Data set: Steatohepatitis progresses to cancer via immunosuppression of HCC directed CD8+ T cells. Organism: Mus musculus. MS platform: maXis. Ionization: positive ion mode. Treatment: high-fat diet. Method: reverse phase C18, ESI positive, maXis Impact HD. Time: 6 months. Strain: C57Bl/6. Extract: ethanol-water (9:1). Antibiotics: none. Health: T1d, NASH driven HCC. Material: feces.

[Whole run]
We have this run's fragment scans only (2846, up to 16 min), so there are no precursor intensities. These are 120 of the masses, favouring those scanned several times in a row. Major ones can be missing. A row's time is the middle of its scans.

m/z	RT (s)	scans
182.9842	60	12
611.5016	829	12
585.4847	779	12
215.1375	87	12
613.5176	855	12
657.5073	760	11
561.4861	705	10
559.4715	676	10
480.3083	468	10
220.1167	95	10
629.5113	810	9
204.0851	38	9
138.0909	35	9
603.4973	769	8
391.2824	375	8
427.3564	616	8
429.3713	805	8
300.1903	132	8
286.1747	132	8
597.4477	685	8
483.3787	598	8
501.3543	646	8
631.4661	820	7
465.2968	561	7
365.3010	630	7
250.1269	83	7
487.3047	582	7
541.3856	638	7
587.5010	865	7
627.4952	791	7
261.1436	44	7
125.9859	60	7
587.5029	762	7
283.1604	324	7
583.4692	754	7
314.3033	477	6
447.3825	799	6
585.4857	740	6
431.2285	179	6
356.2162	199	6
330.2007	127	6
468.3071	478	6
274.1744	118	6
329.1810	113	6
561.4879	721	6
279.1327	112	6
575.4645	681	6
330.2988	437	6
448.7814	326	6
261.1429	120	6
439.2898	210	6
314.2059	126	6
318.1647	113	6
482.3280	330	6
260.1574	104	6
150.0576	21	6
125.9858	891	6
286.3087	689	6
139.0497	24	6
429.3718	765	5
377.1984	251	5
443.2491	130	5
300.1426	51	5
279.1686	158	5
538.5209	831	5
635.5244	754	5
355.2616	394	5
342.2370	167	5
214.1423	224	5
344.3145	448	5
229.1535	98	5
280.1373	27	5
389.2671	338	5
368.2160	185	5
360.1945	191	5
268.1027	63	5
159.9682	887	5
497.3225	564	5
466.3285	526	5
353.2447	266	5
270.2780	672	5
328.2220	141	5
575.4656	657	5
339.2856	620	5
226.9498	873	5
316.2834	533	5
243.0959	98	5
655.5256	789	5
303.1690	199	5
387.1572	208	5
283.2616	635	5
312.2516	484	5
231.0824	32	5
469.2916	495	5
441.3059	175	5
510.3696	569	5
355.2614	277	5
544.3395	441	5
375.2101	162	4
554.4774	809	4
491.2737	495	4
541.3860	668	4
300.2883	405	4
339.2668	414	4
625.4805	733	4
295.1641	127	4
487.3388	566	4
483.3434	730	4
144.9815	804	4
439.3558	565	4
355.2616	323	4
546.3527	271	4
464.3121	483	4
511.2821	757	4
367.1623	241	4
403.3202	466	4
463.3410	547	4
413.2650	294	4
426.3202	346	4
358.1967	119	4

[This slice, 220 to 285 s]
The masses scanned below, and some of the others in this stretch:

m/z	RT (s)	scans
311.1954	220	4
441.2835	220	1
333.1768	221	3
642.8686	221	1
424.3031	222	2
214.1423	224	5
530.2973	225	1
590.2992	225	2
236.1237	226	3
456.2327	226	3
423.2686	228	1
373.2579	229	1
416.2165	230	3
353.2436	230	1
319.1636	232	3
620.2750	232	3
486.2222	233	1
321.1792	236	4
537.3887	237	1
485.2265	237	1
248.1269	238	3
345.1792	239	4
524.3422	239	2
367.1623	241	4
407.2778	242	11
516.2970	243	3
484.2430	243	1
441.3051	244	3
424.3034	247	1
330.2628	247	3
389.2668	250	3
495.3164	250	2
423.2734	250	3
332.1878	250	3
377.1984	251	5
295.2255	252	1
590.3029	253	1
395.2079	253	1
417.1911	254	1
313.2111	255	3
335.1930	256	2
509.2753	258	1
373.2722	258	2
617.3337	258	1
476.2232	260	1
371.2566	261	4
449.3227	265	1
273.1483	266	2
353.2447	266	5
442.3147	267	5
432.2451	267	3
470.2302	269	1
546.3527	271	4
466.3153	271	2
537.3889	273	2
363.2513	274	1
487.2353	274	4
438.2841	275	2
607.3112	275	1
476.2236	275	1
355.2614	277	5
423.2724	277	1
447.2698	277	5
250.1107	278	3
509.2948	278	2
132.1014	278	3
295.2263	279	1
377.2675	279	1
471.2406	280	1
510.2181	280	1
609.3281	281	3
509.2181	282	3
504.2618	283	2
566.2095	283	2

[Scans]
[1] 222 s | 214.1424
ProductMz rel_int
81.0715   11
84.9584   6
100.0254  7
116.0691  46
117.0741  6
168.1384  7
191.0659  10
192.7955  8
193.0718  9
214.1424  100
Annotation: C11H20NO3+; most likely C11H19NO3 as [M+H]+. No structure assigned.

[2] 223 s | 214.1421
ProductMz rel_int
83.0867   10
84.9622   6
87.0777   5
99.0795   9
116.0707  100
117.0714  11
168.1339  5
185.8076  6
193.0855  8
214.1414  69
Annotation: C11H20NO3+; most likely C11H19NO3 as [M+H]+. No structure assigned. Estimated probability 0.79. Likely class: Carboxylic acids and derivatives. A better scan would help confirm this.
Peak formulas, by exact mass:
  m/z 99.0795 C6H11O+
  m/z 116.0707 C5H10NO2+ loss of C6H10O
  m/z 214.1414 C11H20NO3+ (precursor)

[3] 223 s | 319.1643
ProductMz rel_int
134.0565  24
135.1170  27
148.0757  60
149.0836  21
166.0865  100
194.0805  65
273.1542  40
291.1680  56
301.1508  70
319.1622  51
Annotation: C17H23N2O4+; most likely C17H22N2O4 as [M+H]+. No structure assigned. Estimated probability 0.88.
Peak formulas, by exact mass:
  m/z 135.1170 C10H15+
  m/z 148.0757 C9H10NO+
  m/z 149.0836 C9H11NO+•
  m/z 166.0865 C9H12NO2+
  m/z 194.0805 C10H12NO3+
  m/z 291.1680 C16H23N2O3+ loss of CO
  m/z 319.1622 C17H23N2O4+ (precursor)

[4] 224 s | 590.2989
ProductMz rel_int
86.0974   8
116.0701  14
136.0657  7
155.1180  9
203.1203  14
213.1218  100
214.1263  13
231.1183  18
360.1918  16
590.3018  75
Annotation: C29H44N5O6S+; most likely C29H43N5O6S as [M+H]+. No structure assigned. Estimated probability 0.93. Likely class: Polypeptides.
Peak formulas, by exact mass:
  m/z 116.0701 C5H10NO2+
  m/z 155.1180 C8H15N2O+
  m/z 203.1203 C9H19N2OS+
  m/z 213.1218 C10H17N2O3+
  m/z 231.1183 C15H19S+
  m/z 590.3018 C29H44N5O6S+ (precursor)
Candidates for C29H43N5O6S [M+H]+, with the chance of each:
  CSCCC(NC(=O)C(N)C(C)C)C(=O)NC(Cc1ccccc1)C(=O)N1CCCC1C(=O)N1CCCC1C(=O)O (in silico): 20%
  not listed: 80%

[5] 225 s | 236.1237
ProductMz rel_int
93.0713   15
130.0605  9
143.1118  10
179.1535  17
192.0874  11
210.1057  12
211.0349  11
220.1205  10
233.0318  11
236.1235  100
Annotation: Elutes with scan 1, and the two masses fit one molecule, C11H19NO3, as [M+H]+ there and [M+Na]+ here. So this ion is probably C11H19NNaO3+.

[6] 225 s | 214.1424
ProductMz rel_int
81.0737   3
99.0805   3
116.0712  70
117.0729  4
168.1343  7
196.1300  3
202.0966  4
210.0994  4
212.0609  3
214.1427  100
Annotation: C11H20NO3+; most likely C11H19NO3 as [M+H]+. No structure assigned. Estimated probability 0.79. Likely class: Carboxylic acids and derivatives. A better scan would help confirm this.
Peak formulas, by exact mass:
  m/z 99.0805 C6H11O+
  m/z 116.0712 C5H10NO2+ loss of C6H10O
  m/z 214.1427 C11H20NO3+ (precursor)

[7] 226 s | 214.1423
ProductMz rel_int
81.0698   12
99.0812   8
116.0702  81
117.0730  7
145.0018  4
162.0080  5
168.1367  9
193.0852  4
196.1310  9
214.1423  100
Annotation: C11H20NO3+; most likely C11H19NO3 as [M+H]+. No structure assigned. Estimated probability 0.79. Likely class: Carboxylic acids and derivatives. A better scan would help confirm this.
Peak formulas, by exact mass:
  m/z 81.0698 C6H9+
  m/z 99.0812 C6H11O+
  m/z 116.0702 C5H10NO2+ loss of C6H10O
  m/z 168.1367 C10H18NO+ loss of CH2O2
  m/z 214.1423 C11H20NO3+ (precursor)

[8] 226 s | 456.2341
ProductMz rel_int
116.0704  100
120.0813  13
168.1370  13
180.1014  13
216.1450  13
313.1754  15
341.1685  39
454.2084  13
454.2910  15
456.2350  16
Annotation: By mass alone: 120.0813 C8H10N+, 116.0704 C5H10NO2+. No formula scored well. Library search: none.

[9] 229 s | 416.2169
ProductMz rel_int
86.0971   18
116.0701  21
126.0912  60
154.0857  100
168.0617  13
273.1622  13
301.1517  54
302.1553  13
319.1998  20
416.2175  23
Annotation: Best ion formula, uncertain: C22H30N3O5+. A better scan would help confirm this. Estimated probability 0.74.
Peak formulas, by exact mass:
  m/z 86.0971 C5H12N+
  m/z 116.0701 C5H10NO2+
  m/z 126.0912 C7H12NO+
  m/z 154.0857 C8H12NO2+
  m/z 168.0617 C3H10N3O5+
  m/z 273.1622 C21H21+
  m/z 301.1517 C17H21N2O3+
  m/z 319.1998 C18H27N2O3+ loss of C4H3NO2
  m/z 416.2175 C22H30N3O5+ (precursor)

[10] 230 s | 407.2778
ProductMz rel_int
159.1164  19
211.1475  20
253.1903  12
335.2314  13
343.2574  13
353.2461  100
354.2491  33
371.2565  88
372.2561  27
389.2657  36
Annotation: The ion is C24H39O5+. A better scan would help confirm this. Estimated probability 0.98.
Peak formulas, by exact mass:
  m/z 159.1164 C12H15+
  m/z 211.1475 C16H19+
  m/z 353.2461 C24H33O2+ loss of 3 H2O
  m/z 371.2565 C24H35O3+ loss of 2 H2O
  m/z 389.2657 C24H37O4+ loss of H2O

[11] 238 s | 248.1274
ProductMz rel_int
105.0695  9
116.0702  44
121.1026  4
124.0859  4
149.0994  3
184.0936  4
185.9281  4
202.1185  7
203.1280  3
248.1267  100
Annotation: C14H18NO3+; most likely C14H17NO3 as [M+H]+. No structure assigned. Estimated probability 0.98. Likely class: Carboxylic acids and derivatives.
Peak formulas, by exact mass:
  m/z 105.0695 C8H9+
  m/z 116.0702 C5H10NO2+
  m/z 248.1267 C14H18NO3+ (precursor)
Candidates for C14H17NO3 [M+H]+, with the chance of each:
  1-(3-phenylpropanoyl)pyrrolidine-2-carboxylic acid, O=C(O)C1CCCN1C(=O)CCc1ccccc1: 14%
  not listed: 86%

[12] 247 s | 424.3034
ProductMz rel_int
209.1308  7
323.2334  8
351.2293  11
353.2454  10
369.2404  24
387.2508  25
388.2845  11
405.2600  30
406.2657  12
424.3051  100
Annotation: Best ion formula, uncertain: C24H42NO5+.

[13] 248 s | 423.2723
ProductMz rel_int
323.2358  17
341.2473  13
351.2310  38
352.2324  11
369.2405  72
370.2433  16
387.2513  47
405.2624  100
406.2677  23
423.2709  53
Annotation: The ion is C24H39O6+. Estimated probability 0.99. Likely class: Steroids and steroid derivatives.
Peak formulas, by exact mass:
  m/z 323.2358 C23H31O+
  m/z 341.2473 C23H33O2+
  m/z 351.2310 C24H31O2+
  m/z 369.2405 C24H33O3+ loss of 3 H2O
  m/z 387.2513 C24H35O4+ loss of 2 H2O
  m/z 405.2624 C24H37O5+ loss of H2O
  m/z 423.2709 C24H39O6+ (precursor)

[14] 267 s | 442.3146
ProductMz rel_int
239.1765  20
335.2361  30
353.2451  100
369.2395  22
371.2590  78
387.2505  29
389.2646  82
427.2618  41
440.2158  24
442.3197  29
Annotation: C24H44NO6+; most likely C24H40O6 as [M+NH4]+. No structure assigned.

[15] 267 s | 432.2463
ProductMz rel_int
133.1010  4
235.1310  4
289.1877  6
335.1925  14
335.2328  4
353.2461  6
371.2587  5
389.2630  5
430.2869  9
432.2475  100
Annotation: Best ion formula, uncertain: C21H35N3NaO5+. A better scan would help confirm this. Estimated probability 0.78.
Peak formulas, by exact mass:
  m/z 133.1010 C10H13+
  m/z 289.1877 C15H26N2NaO2+
  m/z 335.1925 C16H28N2NaO4+ loss of C5H7NO
  m/z 335.2328 C19H31N2O3+ loss of C2H4NNaO2
  m/z 432.2475 C21H35N3NaO5+ (precursor)

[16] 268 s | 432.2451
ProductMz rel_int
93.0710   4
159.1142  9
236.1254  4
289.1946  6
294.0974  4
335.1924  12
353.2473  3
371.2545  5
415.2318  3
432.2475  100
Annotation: Best ion formula, uncertain: C21H35N3NaO5+. A better scan would help confirm this. Estimated probability 0.80.
Peak formulas, by exact mass:
  m/z 236.1254 C11H19NNaO3+
  m/z 335.1924 C16H28N2NaO4+ loss of C5H7NO
  m/z 432.2475 C21H35N3NaO5+ (precursor)

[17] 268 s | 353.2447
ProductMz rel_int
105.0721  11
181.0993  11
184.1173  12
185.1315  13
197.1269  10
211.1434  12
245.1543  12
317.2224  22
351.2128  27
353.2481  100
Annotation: Best ion formula, uncertain: C24H33O2+. A better scan would help confirm this.

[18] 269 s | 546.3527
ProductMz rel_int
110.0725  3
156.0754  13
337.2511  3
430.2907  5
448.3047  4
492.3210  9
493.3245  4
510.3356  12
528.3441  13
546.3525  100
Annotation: C30H48N3O6+; most likely C30H47N3O6 as [M+H]+. No structure assigned. Estimated probability 0.92. Likely class: Steroids and steroid derivatives.
Peak formulas, by exact mass:
  m/z 156.0754 C6H10N3O2+
  m/z 337.2511 C24H33O+
  m/z 430.2907 C21H40N3O6+
  m/z 448.3047 C26H42NO5+ loss of C4H6N2O
  m/z 492.3210 C30H42N3O3+ loss of 3 H2O
  m/z 528.3441 C30H46N3O5+ loss of H2O
  m/z 546.3525 C30H48N3O6+ (precursor)
Candidates for C30H47N3O6 [M+H]+, with the chance of each:
  CC(CCC(=O)O)C1CCC2C3C(O)CC4CC(NC(Cc5cnc[nH]5)C(=O)O)CCC4(C)C3CC(O)C12C: 20%
  His-CA, CC(CCC(=O)NC(Cc1cnc[nH]1)C(=O)O)C1CCC2C3C(O)CC4CC(O)CCC4(C)C3CC(O)C12C: 18%
  CC(CCC(=O)c1ncc(CC(N)C(=O)O)[nH]1)C1CCC2C3C(O)CC4CC(O)CCC4(C)C3CC(O)C12C: 5%
  not listed: 57%

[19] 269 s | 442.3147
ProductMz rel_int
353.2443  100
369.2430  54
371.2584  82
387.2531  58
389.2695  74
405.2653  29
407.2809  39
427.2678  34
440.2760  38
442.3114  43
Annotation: Best ion formula, uncertain: C24H44NO6+. Some main peaks are unassigned, so the spectrum may be mixed.

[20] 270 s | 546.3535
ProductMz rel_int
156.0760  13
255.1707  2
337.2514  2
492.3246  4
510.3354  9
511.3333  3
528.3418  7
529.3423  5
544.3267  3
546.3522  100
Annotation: [M+H]+ of C30H47N3O6; probably His-CA, CC(CCC(=O)NC(Cc1cnc[nH]1)C(=O)O)C1CCC2C3C(O)CC4CC(O)CCC4(C)C3CC(O)C12C or a near isomer. Estimated probability 0.82. Likely class: Steroids and steroid derivatives.
Peak formulas, by exact mass:
  m/z 156.0760 C6H10N3O2+
  m/z 255.1707 C13H23N2O3+
  m/z 337.2514 C24H33O+
  m/z 528.3418 C30H46N3O5+ loss of H2O
  m/z 546.3522 C30H48N3O6+ (precursor)
Candidates for C30H47N3O6 [M+H]+, with the chance of each:
  His-CA, CC(CCC(=O)NC(Cc1cnc[nH]1)C(=O)O)C1CCC2C3C(O)CC4CC(O)CCC4(C)C3CC(O)C12C: 15%
  CC(CCC(=O)O)C1CCC2C3C(O)CC4CC(NC(Cc5cnc[nH]5)C(=O)O)CCC4(C)C3CC(O)C12C: 14%
  CC(CCC(=O)c1ncc(CC(N)C(=O)O)[nH]1)C1CCC2C3C(O)CC4CC(O)CCC4(C)C3CC(O)C12C: 4%
  not listed: 67%

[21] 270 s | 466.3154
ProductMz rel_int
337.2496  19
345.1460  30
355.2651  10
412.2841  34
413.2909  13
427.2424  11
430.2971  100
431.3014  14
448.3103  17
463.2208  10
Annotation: The ion is C26H44NO6+.

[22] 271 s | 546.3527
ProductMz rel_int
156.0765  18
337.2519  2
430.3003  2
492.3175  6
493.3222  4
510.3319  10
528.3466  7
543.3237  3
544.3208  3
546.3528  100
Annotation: Tentatively His-CA, CC(CCC(=O)NC(Cc1cnc[nH]1)C(=O)O)C1CCC2C3C(O)CC4CC(O)CCC4(C)C3CC(O)C12C or a related isomer (C30H47N3O6, [M+H]+). Estimated probability 0.58. Likely class: Steroids and steroid derivatives.
Peak formulas, by exact mass:
  m/z 156.0765 C6H10N3O2+
  m/z 337.2519 C24H33O+
  m/z 493.3222 C27H45N2O6+ loss of C3H3N
  m/z 510.3319 C30H44N3O4+ loss of 2 H2O
  m/z 546.3528 C30H48N3O6+ (precursor)
Candidates for C30H47N3O6 [M+H]+, with the chance of each:
  His-CA, CC(CCC(=O)NC(Cc1cnc[nH]1)C(=O)O)C1CCC2C3C(O)CC4CC(O)CCC4(C)C3CC(O)C12C: 10%
  CC(CCC(=O)c1ncc(CC(N)C(=O)O)[nH]1)C1CCC2C3C(O)CC4CC(O)CCC4(C)C3CC(O)C12C: 5%
  not listed: 85%

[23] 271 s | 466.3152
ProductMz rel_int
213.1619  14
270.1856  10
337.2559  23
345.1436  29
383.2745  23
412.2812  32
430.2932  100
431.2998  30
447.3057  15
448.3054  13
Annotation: The ion is C26H44NO6+. Estimated probability 0.99. Likely class: Steroids and steroid derivatives.
Peak formulas, by exact mass:
  m/z 213.1619 C16H21+
  m/z 337.2559 C17H37O6+
  m/z 412.2812 C26H38NO3+ loss of 3 H2O
  m/z 430.2932 C26H40NO4+ loss of 2 H2O
  m/z 431.2998 C26H41NO4+•
  m/z 448.3054 C26H42NO5+ loss of H2O
Candidates for C26H43NO6 [M+H]+, with the chance of each:
  CC(CCC(=O)NCC(=O)O)C1CCC2C3(O)CCC4CC(O)CCC4(C)C3CC(O)C12C: 6%
  CC(CCC(=O)NCC(=O)O)C1CCC2C3CC(O)C4CC(O)CCC4(C)C3CC(O)C12C: 5%
  not listed: 89%

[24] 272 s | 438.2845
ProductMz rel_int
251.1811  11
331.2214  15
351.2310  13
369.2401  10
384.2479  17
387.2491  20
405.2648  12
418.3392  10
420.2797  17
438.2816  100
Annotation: Best ion formula, uncertain: C24H40NO6+. A better scan would help confirm this.

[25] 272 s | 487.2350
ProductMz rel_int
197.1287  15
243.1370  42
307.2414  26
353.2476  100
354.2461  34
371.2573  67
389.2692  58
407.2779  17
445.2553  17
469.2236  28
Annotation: Best ion formula, uncertain: C24H39O8S+. A better scan would help confirm this. Estimated probability 0.75.
Peak formulas, by exact mass:
  m/z 243.1370 C16H19O2+
  m/z 307.2414 C23H31+
  m/z 353.2476 C21H37O2S+
  m/z 389.2692 C24H37O4+ loss of H2O4S
  m/z 407.2779 C24H39O5+ loss of SO3
  m/z 469.2236 C24H37O7S+ loss of H2O

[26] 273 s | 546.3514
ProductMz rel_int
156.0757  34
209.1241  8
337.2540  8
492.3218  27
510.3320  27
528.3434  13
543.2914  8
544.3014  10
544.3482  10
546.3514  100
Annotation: The ion is C30H48N3O6+. Estimated probability 0.96. Likely class: Steroids and steroid derivatives.
Peak formulas, by exact mass:
  m/z 156.0757 C6H10N3O2+
  m/z 492.3218 C30H42N3O3+ loss of 3 H2O
  m/z 510.3320 C30H44N3O4+ loss of 2 H2O
  m/z 528.3434 C30H46N3O5+ loss of H2O
  m/z 546.3514 C30H48N3O6+ (precursor)

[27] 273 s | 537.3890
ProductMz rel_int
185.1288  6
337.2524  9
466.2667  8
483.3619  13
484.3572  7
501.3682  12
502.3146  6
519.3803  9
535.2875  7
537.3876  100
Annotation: Best ion formula, uncertain: C30H53N2O6+.

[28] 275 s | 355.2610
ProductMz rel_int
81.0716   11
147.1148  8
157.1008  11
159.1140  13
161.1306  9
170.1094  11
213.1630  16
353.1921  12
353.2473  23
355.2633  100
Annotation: Best ion formula, uncertain: C24H35O2+.

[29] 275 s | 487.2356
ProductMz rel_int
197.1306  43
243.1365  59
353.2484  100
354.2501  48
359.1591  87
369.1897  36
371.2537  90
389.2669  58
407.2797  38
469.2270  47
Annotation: Best ion formula, uncertain: C24H39O8S+.

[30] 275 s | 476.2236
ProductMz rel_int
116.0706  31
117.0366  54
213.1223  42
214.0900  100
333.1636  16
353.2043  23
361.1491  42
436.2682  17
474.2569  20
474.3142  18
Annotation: By mass alone: 116.0706 C5H10NO2+. No formula scored well. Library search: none.

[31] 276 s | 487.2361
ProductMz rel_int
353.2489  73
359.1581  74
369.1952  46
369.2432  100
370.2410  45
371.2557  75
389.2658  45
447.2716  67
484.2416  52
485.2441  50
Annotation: Best ion formula, uncertain: C24H39O8S+. A better scan would help confirm this. Some main peaks are unassigned, so the spectrum may be mixed.

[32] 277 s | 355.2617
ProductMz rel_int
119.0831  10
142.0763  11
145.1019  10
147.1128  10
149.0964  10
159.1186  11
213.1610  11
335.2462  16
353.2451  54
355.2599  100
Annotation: The ion is C24H35O2+.

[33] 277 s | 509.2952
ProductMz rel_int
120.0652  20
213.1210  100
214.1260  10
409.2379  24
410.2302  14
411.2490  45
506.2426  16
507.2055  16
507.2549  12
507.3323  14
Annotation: By mass alone: 120.0652 C4H10NO3+. No formula scored well. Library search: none.

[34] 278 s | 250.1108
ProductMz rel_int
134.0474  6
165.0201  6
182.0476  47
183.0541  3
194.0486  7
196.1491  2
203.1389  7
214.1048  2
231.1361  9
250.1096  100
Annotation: [M+H]+ of C11H15N5S; best candidate, uncertain: N-(3-methylbut-2-enyl)-2-methylsulfanyl-7H-purin-6-amine, CSc1nc(NCC=C(C)C)c2[nH]cnc2n1. Estimated probability 0.55.
Peak formulas, by exact mass:
  m/z 182.0476 C6H8N5S+ loss of C5H8
  m/z 194.0486 C7H8N5S+ loss of C4H8
  m/z 250.1096 C11H16N5S+ (precursor)
Candidates for C11H15N5S [M+H]+, with the chance of each:
  N-(3-methylbut-2-enyl)-2-methylsulfanyl-7H-purin-6-amine, CSc1nc(NCC=C(C)C)c2[nH]cnc2n1: 55%
  not listed: 45%

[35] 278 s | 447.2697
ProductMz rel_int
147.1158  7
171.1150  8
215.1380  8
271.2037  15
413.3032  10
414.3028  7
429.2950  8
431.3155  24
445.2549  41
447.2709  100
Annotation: Best ion formula, uncertain: C24H40NaO6+. A better scan would help confirm this.

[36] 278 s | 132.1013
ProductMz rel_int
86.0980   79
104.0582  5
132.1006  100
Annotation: Best ion formula, uncertain: C6H14NO2+. A better scan would help confirm this.

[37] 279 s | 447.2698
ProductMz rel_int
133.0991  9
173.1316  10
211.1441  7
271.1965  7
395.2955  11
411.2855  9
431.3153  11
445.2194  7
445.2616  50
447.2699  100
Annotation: Best ion formula, uncertain: C24H40NaO6+. A better scan would help confirm this.

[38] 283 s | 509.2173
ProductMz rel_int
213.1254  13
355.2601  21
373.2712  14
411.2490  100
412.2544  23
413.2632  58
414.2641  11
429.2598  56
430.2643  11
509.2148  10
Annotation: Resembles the [M+Na]+ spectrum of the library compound (CC(CCC(=O)O)C1CCC2C3C(O)CC4CC(OS(=O)(=O)O)CCC4(C)C3CC(O)C12C, m/z 511.2336); the precursor differs by -H2. So [M+Na]+ of C24H38O8S. Treat the relationship as a lead only.
Peak formulas, by exact mass:
  m/z 355.2601 C22H36NaO2+
  m/z 411.2490 C24H36NaO4+ loss of H2O4S
  m/z 413.2632 C24H38NaO4+ loss of O4S
  m/z 429.2598 C24H38NaO5+ loss of SO3
  m/z 509.2148 C24H38NaO8S+ (precursor)

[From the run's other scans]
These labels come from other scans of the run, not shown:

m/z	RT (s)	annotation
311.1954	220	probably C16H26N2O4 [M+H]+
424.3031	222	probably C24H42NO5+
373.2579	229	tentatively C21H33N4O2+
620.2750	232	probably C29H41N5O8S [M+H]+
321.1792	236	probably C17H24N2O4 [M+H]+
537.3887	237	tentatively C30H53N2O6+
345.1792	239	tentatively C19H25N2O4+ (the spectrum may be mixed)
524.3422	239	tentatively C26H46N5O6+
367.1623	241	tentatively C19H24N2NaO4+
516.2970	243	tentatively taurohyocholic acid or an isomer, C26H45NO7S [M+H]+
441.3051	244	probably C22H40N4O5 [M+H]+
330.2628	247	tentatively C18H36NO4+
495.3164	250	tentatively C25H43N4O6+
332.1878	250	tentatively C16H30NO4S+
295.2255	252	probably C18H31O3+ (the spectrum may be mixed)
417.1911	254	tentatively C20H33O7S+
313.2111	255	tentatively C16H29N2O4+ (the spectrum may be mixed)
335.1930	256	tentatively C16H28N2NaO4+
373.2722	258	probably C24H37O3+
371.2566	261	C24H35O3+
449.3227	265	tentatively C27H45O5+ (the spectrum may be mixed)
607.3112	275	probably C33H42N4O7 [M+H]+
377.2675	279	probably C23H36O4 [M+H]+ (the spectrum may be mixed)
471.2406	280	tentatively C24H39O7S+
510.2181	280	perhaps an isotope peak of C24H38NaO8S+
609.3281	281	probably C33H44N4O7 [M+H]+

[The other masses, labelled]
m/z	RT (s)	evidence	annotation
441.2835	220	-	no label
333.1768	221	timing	probably [M+Na]+ of the molecule that gives 311.1954 (C16H26N2O4)
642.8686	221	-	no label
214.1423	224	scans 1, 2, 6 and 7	probably C11H19NO3 [M+H]+
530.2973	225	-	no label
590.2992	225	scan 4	probably C29H43N5O6S [M+H]+
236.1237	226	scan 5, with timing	probably [M+Na]+ of the molecule that gives 214.1423 (C11H19NO3)
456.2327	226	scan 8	no label
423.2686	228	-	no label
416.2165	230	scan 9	tentatively C22H30N3O5+
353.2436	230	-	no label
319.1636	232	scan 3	probably C17H22N2O4 [M+H]+
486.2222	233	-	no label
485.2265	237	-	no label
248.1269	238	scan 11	probably C14H17NO3 [M+H]+
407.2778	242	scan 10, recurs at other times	probably C24H39O5+ (perhaps background, or a peak's tail)
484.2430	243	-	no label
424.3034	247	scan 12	tentatively C24H42NO5+
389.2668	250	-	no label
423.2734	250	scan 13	C24H39O6+
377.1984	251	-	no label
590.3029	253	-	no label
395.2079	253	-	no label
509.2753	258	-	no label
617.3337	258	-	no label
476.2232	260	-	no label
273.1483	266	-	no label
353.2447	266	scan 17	tentatively C24H33O2+
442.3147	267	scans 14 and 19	probably C24H40O6 [M+NH4]+
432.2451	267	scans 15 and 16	tentatively C21H35N3NaO5+
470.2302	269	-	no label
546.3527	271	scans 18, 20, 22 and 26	likely His-CA or an isomer, C30H47N3O6 [M+H]+
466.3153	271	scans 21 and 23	probably C26H44NO6+
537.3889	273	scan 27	tentatively C30H53N2O6+
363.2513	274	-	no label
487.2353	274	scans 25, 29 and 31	tentatively C24H39O8S+
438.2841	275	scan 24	tentatively C24H40NO6+
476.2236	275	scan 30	no label
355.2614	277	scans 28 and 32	tentatively C24H35O2+
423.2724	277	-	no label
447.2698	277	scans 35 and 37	tentatively C24H40NaO6+
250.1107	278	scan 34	tentatively N-(3-methylbut-2-enyl)-2-methylsulfanyl-7H-purin-6-amine, C11H15N5S [M+H]+
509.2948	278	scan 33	no label
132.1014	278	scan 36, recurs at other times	tentatively C6H14NO2+ (perhaps background, or a peak's tail)
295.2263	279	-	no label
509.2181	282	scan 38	probably C24H38O8S [M+Na]+
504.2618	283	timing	probably [M+NH4]+ of the molecule that gives 509.2181 (C24H38O8S)
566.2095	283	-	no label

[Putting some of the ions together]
- At 220 s, 2 masses probably come from one molecule, C16H26N2O4: 311.1954 [M+H]+ and 333.1768 [M+Na]+.
- At 224 s, 2 masses probably come from one molecule, C11H19NO3: 214.1423 [M+H]+ and 236.1237 [M+Na]+.
- At 282 s, 2 masses probably come from one molecule, C24H38O8S: 509.2181 [M+Na]+ and 504.2618 [M+NH4]+.